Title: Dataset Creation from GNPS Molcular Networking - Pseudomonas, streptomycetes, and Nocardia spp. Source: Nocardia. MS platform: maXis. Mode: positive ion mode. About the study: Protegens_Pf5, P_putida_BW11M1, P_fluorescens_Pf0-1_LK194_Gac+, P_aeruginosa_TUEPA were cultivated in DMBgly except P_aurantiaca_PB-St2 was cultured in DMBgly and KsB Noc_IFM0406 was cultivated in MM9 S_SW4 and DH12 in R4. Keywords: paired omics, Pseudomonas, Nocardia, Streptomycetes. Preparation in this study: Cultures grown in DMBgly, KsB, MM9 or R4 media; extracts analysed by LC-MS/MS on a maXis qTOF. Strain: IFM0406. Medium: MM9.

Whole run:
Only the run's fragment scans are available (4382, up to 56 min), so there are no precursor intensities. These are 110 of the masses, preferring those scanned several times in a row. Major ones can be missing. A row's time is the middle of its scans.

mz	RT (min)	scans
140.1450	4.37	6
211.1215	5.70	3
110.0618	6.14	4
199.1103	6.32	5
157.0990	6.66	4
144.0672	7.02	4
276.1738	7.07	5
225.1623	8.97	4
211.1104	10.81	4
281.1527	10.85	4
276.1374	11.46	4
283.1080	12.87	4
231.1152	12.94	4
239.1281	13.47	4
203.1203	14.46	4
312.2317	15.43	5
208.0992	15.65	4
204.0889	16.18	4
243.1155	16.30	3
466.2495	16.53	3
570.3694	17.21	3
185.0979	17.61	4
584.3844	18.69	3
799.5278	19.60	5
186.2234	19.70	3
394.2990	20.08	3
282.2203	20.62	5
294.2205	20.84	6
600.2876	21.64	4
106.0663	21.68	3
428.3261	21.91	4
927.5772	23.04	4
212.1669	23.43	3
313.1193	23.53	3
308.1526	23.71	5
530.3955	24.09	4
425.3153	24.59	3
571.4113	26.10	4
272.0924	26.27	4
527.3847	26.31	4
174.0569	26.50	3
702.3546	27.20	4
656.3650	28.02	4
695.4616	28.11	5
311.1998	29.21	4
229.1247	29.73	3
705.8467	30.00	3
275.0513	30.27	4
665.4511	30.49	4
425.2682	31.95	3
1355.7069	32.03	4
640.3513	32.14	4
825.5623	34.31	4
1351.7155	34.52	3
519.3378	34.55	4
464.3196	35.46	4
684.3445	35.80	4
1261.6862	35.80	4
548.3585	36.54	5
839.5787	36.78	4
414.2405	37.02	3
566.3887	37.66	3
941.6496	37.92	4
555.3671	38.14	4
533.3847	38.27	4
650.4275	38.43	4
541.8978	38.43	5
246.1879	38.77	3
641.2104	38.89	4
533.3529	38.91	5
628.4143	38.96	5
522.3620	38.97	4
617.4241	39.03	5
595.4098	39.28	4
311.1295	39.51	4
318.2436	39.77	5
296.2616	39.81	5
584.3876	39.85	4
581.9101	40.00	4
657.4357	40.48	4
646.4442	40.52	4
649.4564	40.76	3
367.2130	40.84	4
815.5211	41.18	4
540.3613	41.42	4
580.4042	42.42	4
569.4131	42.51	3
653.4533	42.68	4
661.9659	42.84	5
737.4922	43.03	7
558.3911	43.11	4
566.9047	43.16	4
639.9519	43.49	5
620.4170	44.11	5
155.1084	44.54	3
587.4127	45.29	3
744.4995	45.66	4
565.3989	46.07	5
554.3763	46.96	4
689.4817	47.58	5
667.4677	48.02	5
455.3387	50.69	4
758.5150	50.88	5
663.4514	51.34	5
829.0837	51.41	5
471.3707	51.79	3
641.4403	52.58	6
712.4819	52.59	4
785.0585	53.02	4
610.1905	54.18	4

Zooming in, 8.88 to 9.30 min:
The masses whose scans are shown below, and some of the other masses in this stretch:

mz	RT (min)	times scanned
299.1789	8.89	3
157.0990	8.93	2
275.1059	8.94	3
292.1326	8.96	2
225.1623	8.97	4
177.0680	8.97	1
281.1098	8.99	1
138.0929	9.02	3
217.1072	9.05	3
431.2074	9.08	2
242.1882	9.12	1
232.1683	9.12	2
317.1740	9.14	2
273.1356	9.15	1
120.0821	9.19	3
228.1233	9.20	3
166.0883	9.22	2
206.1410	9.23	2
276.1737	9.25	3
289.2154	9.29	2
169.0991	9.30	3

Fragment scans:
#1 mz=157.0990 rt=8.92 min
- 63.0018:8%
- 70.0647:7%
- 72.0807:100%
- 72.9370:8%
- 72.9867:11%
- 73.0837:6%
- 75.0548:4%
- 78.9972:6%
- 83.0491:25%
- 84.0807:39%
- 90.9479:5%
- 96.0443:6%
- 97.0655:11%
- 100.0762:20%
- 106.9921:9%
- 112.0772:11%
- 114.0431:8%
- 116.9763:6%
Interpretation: C7H13N2O2+; most likely C7H12N2O2 as [M+H]+. No structure assigned. Estimated probability 0.95.
Ranked candidates for C7H12N2O2 [M+H]+:
  0.10 CC(C)C1NC(=O)CNC1=O
  0.90 not listed
Assigned peaks:
  70.0647 C4H8N+ (C3H5NO2 lost)
  72.0807 C4H10N+ (C3H3NO2 lost)
  75.0548 C2H7N2O+ (C5H6O lost)
  83.0491 C5H7O+ (C2H6N2O lost)
  84.0807 C5H10N+ (C2H3NO2 lost)
  96.0443 C5H6NO+ (C2H7NO lost)
  97.0655 C6H9O+ (CH4N2O lost)
  100.0762 C5H10NO+ (C2H3NO lost)

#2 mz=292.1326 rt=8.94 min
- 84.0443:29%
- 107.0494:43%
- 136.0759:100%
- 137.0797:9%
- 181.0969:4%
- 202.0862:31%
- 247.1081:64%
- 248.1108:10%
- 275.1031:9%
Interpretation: Ion formula C14H18N3O4+; adduct and structure open. Estimated probability 1.00. Likely class: Carboxylic acids and derivatives.
Ranked candidates for C14H17N3O4 [M+H]+:
  0.12 NC(=O)CCC1NC(=O)C(Cc2ccc(O)cc2)NC1=O (in silico)
  0.88 not listed
Assigned peaks:
  84.0443 C4H6NO+
  107.0494 C7H7O+ (C7H11N3O3 lost)
  136.0759 C8H10NO+ (C6H8N2O3 lost)
  181.0969 C9H13N2O2+ (C5H5NO2 lost)
  202.0862 C12H12NO2+ (C2H6N2O2 lost)
  247.1081 C13H15N2O3+ (CH3NO lost)
  275.1031 C14H15N2O4+ (NH3 lost)

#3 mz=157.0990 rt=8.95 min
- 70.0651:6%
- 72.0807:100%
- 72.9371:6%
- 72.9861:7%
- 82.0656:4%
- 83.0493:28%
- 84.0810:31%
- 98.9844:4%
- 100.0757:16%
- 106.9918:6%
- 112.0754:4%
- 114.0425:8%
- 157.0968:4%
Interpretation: C7H13N2O2+; most likely C7H12N2O2 as [M+H]+. No structure assigned. Estimated probability 0.95.
Ranked candidates for C7H12N2O2 [M+H]+:
  0.10 CC(C)C1NC(=O)CNC1=O
  0.90 not listed
Assigned peaks:
  70.0651 C4H8N+ (C3H5NO2 lost)
  72.0807 C4H10N+ (C3H3NO2 lost)
  82.0656 C5H8N+ (C2H5NO2 lost)
  83.0493 C5H7O+ (C2H6N2O lost)
  84.0810 C5H10N+ (C2H3NO2 lost)
  100.0757 C5H10NO+ (C2H3NO lost)
  112.0754 C6H10NO+ (CH3NO lost)
  157.0968 C7H13N2O2+ (precursor)

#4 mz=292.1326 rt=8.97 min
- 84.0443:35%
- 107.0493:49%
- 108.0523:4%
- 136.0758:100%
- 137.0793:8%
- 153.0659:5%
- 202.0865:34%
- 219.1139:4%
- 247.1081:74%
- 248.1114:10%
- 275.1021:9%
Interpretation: Ion formula C14H18N3O4+; adduct and structure open. Estimated probability 1.00. Likely class: Carboxylic acids and derivatives.
Ranked candidates for C14H17N3O4 [M+H]+:
  0.12 NC(=O)CCC1NC(=O)C(Cc2ccc(O)cc2)NC1=O (in silico)
  0.88 not listed
Assigned peaks:
  84.0443 C4H6NO+
  107.0493 C7H7O+ (C7H11N3O3 lost)
  136.0758 C8H10NO+ (C6H8N2O3 lost)
  153.0659 C7H9N2O2+ (C7H9NO2 lost)
  202.0865 C12H12NO2+ (C2H6N2O2 lost)
  219.1139 C12H15N2O2+ (C2H3NO2 lost)
  247.1081 C13H15N2O3+ (CH3NO lost)
  275.1021 C14H15N2O4+ (NH3 lost)

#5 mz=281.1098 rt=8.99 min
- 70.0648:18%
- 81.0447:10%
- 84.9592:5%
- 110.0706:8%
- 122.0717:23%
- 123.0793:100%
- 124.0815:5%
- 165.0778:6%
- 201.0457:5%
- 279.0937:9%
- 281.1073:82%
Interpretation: Tentatively Cc1ncc(Cn2c(C)c(CCO)sc2=O)c(N)n1 (C12H16N4O2S, [M+H]+). Estimated probability 0.62.
Ranked candidates for C12H16N4O2S [M+H]+:
  0.62 Cc1ncc(Cn2c(C)c(CCO)sc2=O)c(N)n1
  0.38 not listed
Assigned peaks:
  70.0648 C4H8N+
  81.0447 C4H5N2+
  110.0706 C5H8N3+ (C7H9NO2S lost)
  122.0717 C6H8N3+ (C6H9NO2S lost)
  123.0793 C6H9N3+•
  165.0778 C7H9N4O+ (C5H8OS lost)
  281.1073 C12H17N4O2S+ (precursor)

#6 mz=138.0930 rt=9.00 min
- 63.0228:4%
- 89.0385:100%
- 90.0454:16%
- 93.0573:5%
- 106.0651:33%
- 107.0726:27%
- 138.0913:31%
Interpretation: C8H12NO+; most likely C8H11NO as [M+H]+. No structure assigned. Estimated probability 0.97. Likely class: Benzene and substituted derivatives.
Ranked candidates for C8H11NO [M+H]+:
  0.46 4-(methoxymethyl)aniline, COCc1ccc(N)cc1
  0.03 3-(methoxymethyl)cyclohexa-2,5-dien-1-imine, COCC1=CC(=N)C=CC1
  0.51 not listed
Assigned peaks:
  63.0228 C5H3+ (C3H9NO lost)
  89.0385 C7H5+
  90.0454 C7H6+•
  106.0651 C7H8N+ (CH4O lost)
  107.0726 C7H9N+•
  138.0913 C8H12NO+ (precursor)

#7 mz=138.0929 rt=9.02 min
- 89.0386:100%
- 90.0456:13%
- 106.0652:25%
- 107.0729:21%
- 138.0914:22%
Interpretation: C8H12NO+; most likely C8H11NO as [M+H]+. No structure assigned. Estimated probability 0.97. Likely class: Benzene and substituted derivatives.
Ranked candidates for C8H11NO [M+H]+:
  0.46 4-(methoxymethyl)aniline, COCc1ccc(N)cc1
  0.03 3-(methoxymethyl)cyclohexa-2,5-dien-1-imine, COCC1=CC(=N)C=CC1
  0.51 not listed
Assigned peaks:
  89.0386 C7H5+
  90.0456 C7H6+•
  106.0652 C7H8N+ (CH4O lost)
  107.0729 C7H9N+•
  138.0914 C8H12NO+ (precursor)

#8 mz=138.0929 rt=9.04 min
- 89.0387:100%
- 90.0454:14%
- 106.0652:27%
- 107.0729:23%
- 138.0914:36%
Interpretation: C8H12NO+; most likely C8H11NO as [M+H]+. No structure assigned. Estimated probability 0.97. Likely class: Benzene and substituted derivatives.
Ranked candidates for C8H11NO [M+H]+:
  0.46 4-(methoxymethyl)aniline, COCc1ccc(N)cc1
  0.03 3-(methoxymethyl)cyclohexa-2,5-dien-1-imine, COCC1=CC(=N)C=CC1
  0.51 not listed
Assigned peaks:
  89.0387 C7H5+
  90.0454 C7H6+•
  106.0652 C7H8N+ (CH4O lost)
  107.0729 C7H9N+•
  138.0914 C8H12NO+ (precursor)

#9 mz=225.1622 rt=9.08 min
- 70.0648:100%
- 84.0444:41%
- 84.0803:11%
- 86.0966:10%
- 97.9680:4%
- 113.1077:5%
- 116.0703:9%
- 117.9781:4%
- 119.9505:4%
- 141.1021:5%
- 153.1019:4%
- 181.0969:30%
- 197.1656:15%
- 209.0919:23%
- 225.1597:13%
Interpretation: C12H21N2O2+; most likely C12H20N2O2 as [M+H]+. No structure assigned. Estimated probability 0.81.
Assigned peaks:
  70.0648 C4H8N+ (C8H13NO2 lost)
  84.0444 C4H6NO+ (C8H15NO lost)
  84.0803 C5H10N+ (C7H11NO2 lost)
  86.0966 C5H12N+ (C7H9NO2 lost)
  113.1077 C6H13N2+ (C6H8O2 lost)
  116.0703 C5H10NO2+ (C7H11N lost)
  141.1021 C7H13N2O+ (C5H8O lost)
  153.1019 C8H13N2O+ (C4H8O lost)
  181.0969 C9H13N2O2+ (C3H8 lost)
  197.1656 C11H21N2O+ (CO lost)
  225.1597 C12H21N2O2+ (precursor)

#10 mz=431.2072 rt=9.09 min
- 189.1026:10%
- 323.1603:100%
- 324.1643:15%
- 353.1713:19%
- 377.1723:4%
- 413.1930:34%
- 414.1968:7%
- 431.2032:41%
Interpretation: Mass differences fit H2O to 413.1930. Tentative formulas, best first: C19H31N2O9+, score 0.66. The first would be C19H30N2O9 as [M+H]+. If C19H31N2O9+: fragment formulas: 413.1930 C19H29N2O8+, 377.1723 C19H25N2O6+, 353.1713 C17H25N2O6+, 323.1603 C16H23N2O5+, 189.1026 C11H13N2O+.

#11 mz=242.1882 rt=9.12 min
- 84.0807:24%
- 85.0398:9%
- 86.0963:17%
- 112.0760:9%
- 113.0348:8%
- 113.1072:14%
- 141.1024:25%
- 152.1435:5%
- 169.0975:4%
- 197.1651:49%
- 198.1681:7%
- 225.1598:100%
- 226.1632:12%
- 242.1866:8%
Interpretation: C12H24N3O2+; most likely C12H23N3O2 as [M+H]+. No structure assigned. Estimated probability 0.74.
Ranked candidates for C12H23N3O2 [M+H]+:
  0.23 3-(4-aminobutyl)-6-(2-methylpropyl)piperazine-2,5-dione, CC(C)CC1NC(=O)C(CCCCN)NC1=O
  0.10 3-(4-aminobutyl)-6-[(2S)-butan-2-yl]piperazine-2,5-dione, CCC(C)C1NC(=O)C(CCCCN)NC1=O (in silico)
  0.67 not listed
Assigned peaks:
  84.0807 C5H10N+ (C7H14N2O2 lost)
  85.0398 C3H5N2O+ (C9H19NO lost)
  86.0963 C5H12N+ (C7H12N2O2 lost)
  112.0760 C6H10NO+ (C6H14N2O lost)
  113.0348 C4H5N2O2+ (C8H19N lost)
  113.1072 C6H13N2+ (C6H11NO2 lost)
  141.1024 C7H13N2O+ (C5H11NO lost)
  152.1435 C10H18N+ (C2H6N2O2 lost)
  169.0975 C8H13N2O2+ (C4H11N lost)
  197.1651 C11H21N2O+ (CH3NO lost)
  225.1598 C12H21N2O2+ (NH3 lost)
  242.1866 C12H24N3O2+ (precursor)

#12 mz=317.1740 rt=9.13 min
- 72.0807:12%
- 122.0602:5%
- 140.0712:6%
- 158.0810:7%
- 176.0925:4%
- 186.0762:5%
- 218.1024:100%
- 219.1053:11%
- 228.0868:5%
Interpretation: Ion formula probably C14H25N2O6+. Estimated probability 0.51.
Assigned peaks:
  72.0807 C4H10N+
  122.0602 C7H8NO+ (C7H17NO5 lost)
  140.0712 C7H10NO2+ (C7H15NO4 lost)
  158.0810 C7H12NO3+ (C7H13NO3 lost)
  176.0925 C7H14NO4+ (C7H11NO2 lost)
  186.0762 C8H12NO4+ (C6H13NO2 lost)
  218.1024 C9H16NO5+ (C5H9NO lost)
  228.0868 C10H14NO5+ (C4H11NO lost)

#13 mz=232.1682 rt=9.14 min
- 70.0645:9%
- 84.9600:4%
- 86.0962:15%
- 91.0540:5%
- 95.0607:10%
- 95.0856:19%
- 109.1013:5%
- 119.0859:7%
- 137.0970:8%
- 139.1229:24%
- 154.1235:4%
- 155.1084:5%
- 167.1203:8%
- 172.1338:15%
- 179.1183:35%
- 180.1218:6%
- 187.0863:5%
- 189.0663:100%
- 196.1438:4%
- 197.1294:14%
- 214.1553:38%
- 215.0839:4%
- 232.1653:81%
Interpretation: C10H22N3O3+; most likely C10H21N3O3 as [M+H]+. No structure assigned. Estimated probability 0.84.
Assigned peaks:
  70.0645 C4H8N+ (C6H14N2O3 lost)
  86.0962 C5H12N+ (C5H10N2O3 lost)
  91.0540 C7H7+
  95.0607 C5H7N2+
  95.0856 C7H11+ (C3H11N3O3 lost)
  109.1013 C8H13+ (C2H9N3O3 lost)
  119.0859 C9H11+
  137.0970 C9H13O+
  139.1229 C8H15N2+ (C2H7NO3 lost)
  154.1235 C9H16NO+ (CH6N2O2 lost)
  172.1338 C9H18NO2+ (CH4N2O lost)
  179.1183 C10H15N2O+ (2 H2O + NH3 lost)
  196.1438 C10H18N3O+ (2 H2O lost)
  197.1294 C10H17N2O2+ (H2O + NH3 lost)
  214.1553 C10H20N3O2+ (H2O lost)
  232.1653 C10H22N3O3+ (precursor)

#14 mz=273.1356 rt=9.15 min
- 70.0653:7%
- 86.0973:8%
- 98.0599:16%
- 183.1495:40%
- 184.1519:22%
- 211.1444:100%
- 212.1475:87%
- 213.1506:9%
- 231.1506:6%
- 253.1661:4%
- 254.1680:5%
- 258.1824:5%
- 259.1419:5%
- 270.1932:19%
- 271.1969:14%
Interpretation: Fragments with one fitting formula: 86.0973 C5H12N+, 70.0653 C4H8N+.

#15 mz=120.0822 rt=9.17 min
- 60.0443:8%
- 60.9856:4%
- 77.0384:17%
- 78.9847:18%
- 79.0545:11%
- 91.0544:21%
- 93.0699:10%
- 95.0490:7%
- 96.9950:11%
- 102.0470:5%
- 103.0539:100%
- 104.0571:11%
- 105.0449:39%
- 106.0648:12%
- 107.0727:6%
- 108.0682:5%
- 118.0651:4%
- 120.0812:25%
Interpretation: Ion formula C8H10N+; adduct and structure open. May be an in-source fragment. Estimated probability 1.00.
Assigned peaks:
  77.0384 C6H5+ (C2H5N lost)
  79.0545 C6H7+ (C2H3N lost)
  91.0544 C7H7+ (CH3N lost)
  93.0699 C7H9+ (HCN lost)
  103.0539 C8H7+ (NH3 lost)
  106.0648 C7H8N+ (CH2 lost)
  120.0812 C8H10N+ (precursor)

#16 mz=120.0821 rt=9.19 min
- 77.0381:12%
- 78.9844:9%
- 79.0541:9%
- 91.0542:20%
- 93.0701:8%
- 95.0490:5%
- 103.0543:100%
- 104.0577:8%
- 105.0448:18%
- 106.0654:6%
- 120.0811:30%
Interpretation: Ion formula C8H10N+; adduct and structure open. May be an in-source fragment. Estimated probability 1.00.
Assigned peaks:
  77.0381 C6H5+ (C2H5N lost)
  79.0541 C6H7+ (C2H3N lost)
  91.0542 C7H7+ (CH3N lost)
  93.0701 C7H9+ (HCN lost)
  103.0543 C8H7+ (NH3 lost)
  106.0654 C7H8N+ (CH2 lost)
  120.0811 C8H10N+ (precursor)

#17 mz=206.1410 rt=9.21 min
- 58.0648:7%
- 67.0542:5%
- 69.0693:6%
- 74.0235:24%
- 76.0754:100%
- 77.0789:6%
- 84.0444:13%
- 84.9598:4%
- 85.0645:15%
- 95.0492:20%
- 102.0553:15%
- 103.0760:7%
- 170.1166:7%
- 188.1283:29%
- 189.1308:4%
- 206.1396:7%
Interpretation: [M+H]+ of C9H19NO4, probably Dexpanthenol, CC(C)(CO)C(O)C(=O)NCCCO. Estimated probability 0.80. Likely class: Fatty Acyls.
Ranked candidates for C9H19NO4 [M+H]+:
  0.80 Dexpanthenol, CC(C)(CO)C(O)C(=O)NCCCO
  0.20 not listed
Assigned peaks:
  58.0648 C3H8N+ (C6H12O4 lost)
  67.0542 C5H7+
  69.0693 C5H9+ (C4H11NO4 lost)
  74.0235 C2H4NO2+ (C7H16O2 lost)
  76.0754 C3H10NO+ (C6H10O3 lost)
  84.0444 C4H6NO+
  85.0645 C5H9O+ (C4H11NO3 lost)
  95.0492 C6H7O+
  102.0553 C4H8NO2+ (C5H12O2 lost)
  103.0760 C5H11O2+ (C4H9NO2 lost)
  170.1166 C9H16NO2+ (2 H2O lost)
  188.1283 C9H18NO3+ (H2O lost)
  206.1396 C9H20NO4+ (precursor)

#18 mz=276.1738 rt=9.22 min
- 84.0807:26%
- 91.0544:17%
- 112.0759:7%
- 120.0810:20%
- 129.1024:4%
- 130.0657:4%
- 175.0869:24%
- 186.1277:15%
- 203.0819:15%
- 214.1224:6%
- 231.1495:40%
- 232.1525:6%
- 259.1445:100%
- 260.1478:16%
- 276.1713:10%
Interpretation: Ion formula C15H22N3O2+; adduct and structure open. Estimated probability 1.00. Likely class: Carboxylic acids and derivatives.
Ranked candidates for C15H21N3O2 [M+H]+:
  0.17 3-(4-aminobutyl)-6-benzylpiperazine-2,5-dione, NCCCCC1NC(=O)C(Cc2ccccc2)NC1=O
  0.03 CC(C)(N)CC1NC(=O)C(Cc2ccccc2)NC1=O (in silico)
  0.80 not listed
Assigned peaks:
  84.0807 C5H10N+ (C10H12N2O2 lost)
  91.0544 C7H7+ (C8H15N3O2 lost)
  112.0759 C6H10NO+ (C9H12N2O lost)
  120.0810 C8H10N+ (C7H12N2O2 lost)
  129.1024 C6H13N2O+ (C9H9NO lost)
  130.0657 C9H8N+ (C6H14N2O2 lost)
  175.0869 C10H11N2O+ (C5H11NO lost)
  186.1277 C13H16N+ (C2H6N2O2 lost)
  203.0819 C11H11N2O2+ (C4H11N lost)
  214.1224 C14H16NO+ (CH6N2O lost)
  231.1495 C14H19N2O+ (CH3NO lost)
  259.1445 C15H19N2O2+ (NH3 lost)
  276.1713 C15H22N3O2+ (precursor)

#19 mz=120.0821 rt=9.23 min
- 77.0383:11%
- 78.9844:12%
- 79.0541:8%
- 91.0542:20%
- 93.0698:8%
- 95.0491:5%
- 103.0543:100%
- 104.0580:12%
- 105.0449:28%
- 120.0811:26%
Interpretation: Ion formula C8H10N+; adduct and structure open. May be an in-source fragment. Estimated probability 1.00.
Assigned peaks:
  77.0383 C6H5+ (C2H5N lost)
  79.0541 C6H7+ (C2H3N lost)
  91.0542 C7H7+ (CH3N lost)
  93.0698 C7H9+ (HCN lost)
  103.0543 C8H7+ (NH3 lost)
  120.0811 C8H10N+ (precursor)

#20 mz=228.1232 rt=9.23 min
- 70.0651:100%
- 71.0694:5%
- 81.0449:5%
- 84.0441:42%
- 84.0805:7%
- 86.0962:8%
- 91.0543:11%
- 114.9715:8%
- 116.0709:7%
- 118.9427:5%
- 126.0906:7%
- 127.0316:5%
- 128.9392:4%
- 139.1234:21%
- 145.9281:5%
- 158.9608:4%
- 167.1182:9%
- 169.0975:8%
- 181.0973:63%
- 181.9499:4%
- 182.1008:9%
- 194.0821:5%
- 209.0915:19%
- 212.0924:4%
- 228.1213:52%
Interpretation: Appears at about the same time as scan 17, and together they fit one molecule, C9H19NO4, as [M+H]+ there and [M+Na]+ here. [M+Na]+ of C9H19NO4, probably Dexpanthenol, CC(C)(CO)C(O)C(=O)NCCCO. Estimated probability 0.79. Likely class: Fatty Acyls. Another ion of the same compound would help confirm this.
Assigned peaks:
  70.0651 C4H8N+ (C5H11NaO4 lost)
  84.0441 C4H6NO+
  84.0805 C5H10N+ (C4H9NaO4 lost)
  86.0962 C5H12N+ (C4H7NaO4 lost)
  91.0543 C7H7+
  116.0709 C5H10NO2+ (C4H9NaO2 lost)
  126.0906 C7H12NO+
  228.1213 C9H19NNaO4+ (precursor)

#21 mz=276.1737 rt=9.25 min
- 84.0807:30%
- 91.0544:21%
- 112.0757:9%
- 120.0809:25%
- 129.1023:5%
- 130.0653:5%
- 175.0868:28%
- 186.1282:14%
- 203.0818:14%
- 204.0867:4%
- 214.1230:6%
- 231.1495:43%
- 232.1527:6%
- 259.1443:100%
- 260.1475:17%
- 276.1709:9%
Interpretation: Ion formula C15H22N3O2+; adduct and structure open. Estimated probability 1.00. Likely class: Carboxylic acids and derivatives.
Ranked candidates for C15H21N3O2 [M+H]+:
  0.32 3-(4-aminobutyl)-6-benzylpiperazine-2,5-dione, NCCCCC1NC(=O)C(Cc2ccccc2)NC1=O
  0.68 not listed
Assigned peaks:
  84.0807 C5H10N+ (C10H12N2O2 lost)
  91.0544 C7H7+ (C8H15N3O2 lost)
  112.0757 C6H10NO+ (C9H12N2O lost)
  120.0809 C8H10N+ (C7H12N2O2 lost)
  129.1023 C6H13N2O+ (C9H9NO lost)
  130.0653 C9H8N+ (C6H14N2O2 lost)
  175.0868 C10H11N2O+ (C5H11NO lost)
  186.1282 C13H16N+ (C2H6N2O2 lost)
  203.0818 C11H11N2O2+ (C4H11N lost)
  214.1230 C14H16NO+ (CH6N2O lost)
  231.1495 C14H19N2O+ (CH3NO lost)
  259.1443 C15H19N2O2+ (NH3 lost)
  276.1709 C15H22N3O2+ (precursor)

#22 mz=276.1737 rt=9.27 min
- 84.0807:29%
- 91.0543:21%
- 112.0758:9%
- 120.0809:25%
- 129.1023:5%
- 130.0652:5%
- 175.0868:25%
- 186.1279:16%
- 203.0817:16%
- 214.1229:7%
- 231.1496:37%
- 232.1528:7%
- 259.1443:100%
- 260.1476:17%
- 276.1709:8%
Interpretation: Ion formula C15H22N3O2+; adduct and structure open. Estimated probability 1.00. Likely class: Carboxylic acids and derivatives.
Ranked candidates for C15H21N3O2 [M+H]+:
  0.32 3-(4-aminobutyl)-6-benzylpiperazine-2,5-dione, NCCCCC1NC(=O)C(Cc2ccccc2)NC1=O
  0.68 not listed
Assigned peaks:
  84.0807 C5H10N+ (C10H12N2O2 lost)
  91.0543 C7H7+ (C8H15N3O2 lost)
  112.0758 C6H10NO+ (C9H12N2O lost)
  120.0809 C8H10N+ (C7H12N2O2 lost)
  129.1023 C6H13N2O+ (C9H9NO lost)
  130.0652 C9H8N+ (C6H14N2O2 lost)
  175.0868 C10H11N2O+ (C5H11NO lost)
  186.1279 C13H16N+ (C2H6N2O2 lost)
  203.0817 C11H11N2O2+ (C4H11N lost)
  214.1229 C14H16NO+ (CH6N2O lost)
  231.1496 C14H19N2O+ (CH3NO lost)
  259.1443 C15H19N2O2+ (NH3 lost)
  276.1709 C15H22N3O2+ (precursor)

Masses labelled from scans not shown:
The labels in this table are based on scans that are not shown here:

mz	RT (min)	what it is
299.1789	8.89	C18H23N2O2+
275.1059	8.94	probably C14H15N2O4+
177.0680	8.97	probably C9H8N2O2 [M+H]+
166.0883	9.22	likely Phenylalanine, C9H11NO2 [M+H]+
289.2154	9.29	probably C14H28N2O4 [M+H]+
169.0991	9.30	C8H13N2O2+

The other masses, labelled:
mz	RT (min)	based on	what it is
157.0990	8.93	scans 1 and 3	probably C7H12N2O2 [M+H]+
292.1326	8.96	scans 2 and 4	C14H18N3O4+
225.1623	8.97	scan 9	probably C12H20N2O2 [M+H]+
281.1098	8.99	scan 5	tentatively Cc1ncc(Cn2c(C)c(CCO)sc2=O)c(N)n1, C12H16N4O2S [M+H]+
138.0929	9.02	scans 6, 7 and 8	probably C8H11NO [M+H]+
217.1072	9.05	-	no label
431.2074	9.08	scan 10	no label
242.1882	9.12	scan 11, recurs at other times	probably C12H23N3O2 [M+H]+ (perhaps background, or a peak's tail)
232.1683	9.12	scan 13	probably C10H21N3O3 [M+H]+
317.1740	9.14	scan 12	tentatively C14H25N2O6+
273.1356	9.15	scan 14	no label
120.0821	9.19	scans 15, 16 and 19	C8H10N+
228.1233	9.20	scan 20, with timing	probably [M+Na]+ of the molecule that gives 206.1410 (likely Dexpanthenol)
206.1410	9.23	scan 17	likely Dexpanthenol, C9H19NO4 [M+H]+
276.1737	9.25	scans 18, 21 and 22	C15H22N3O2+

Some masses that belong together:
- At 9.23 min, 2 masses probably come from one molecule, likely Dexpanthenol (C9H19NO4): 206.1410 [M+H]+ and 228.1233 [M+Na]+.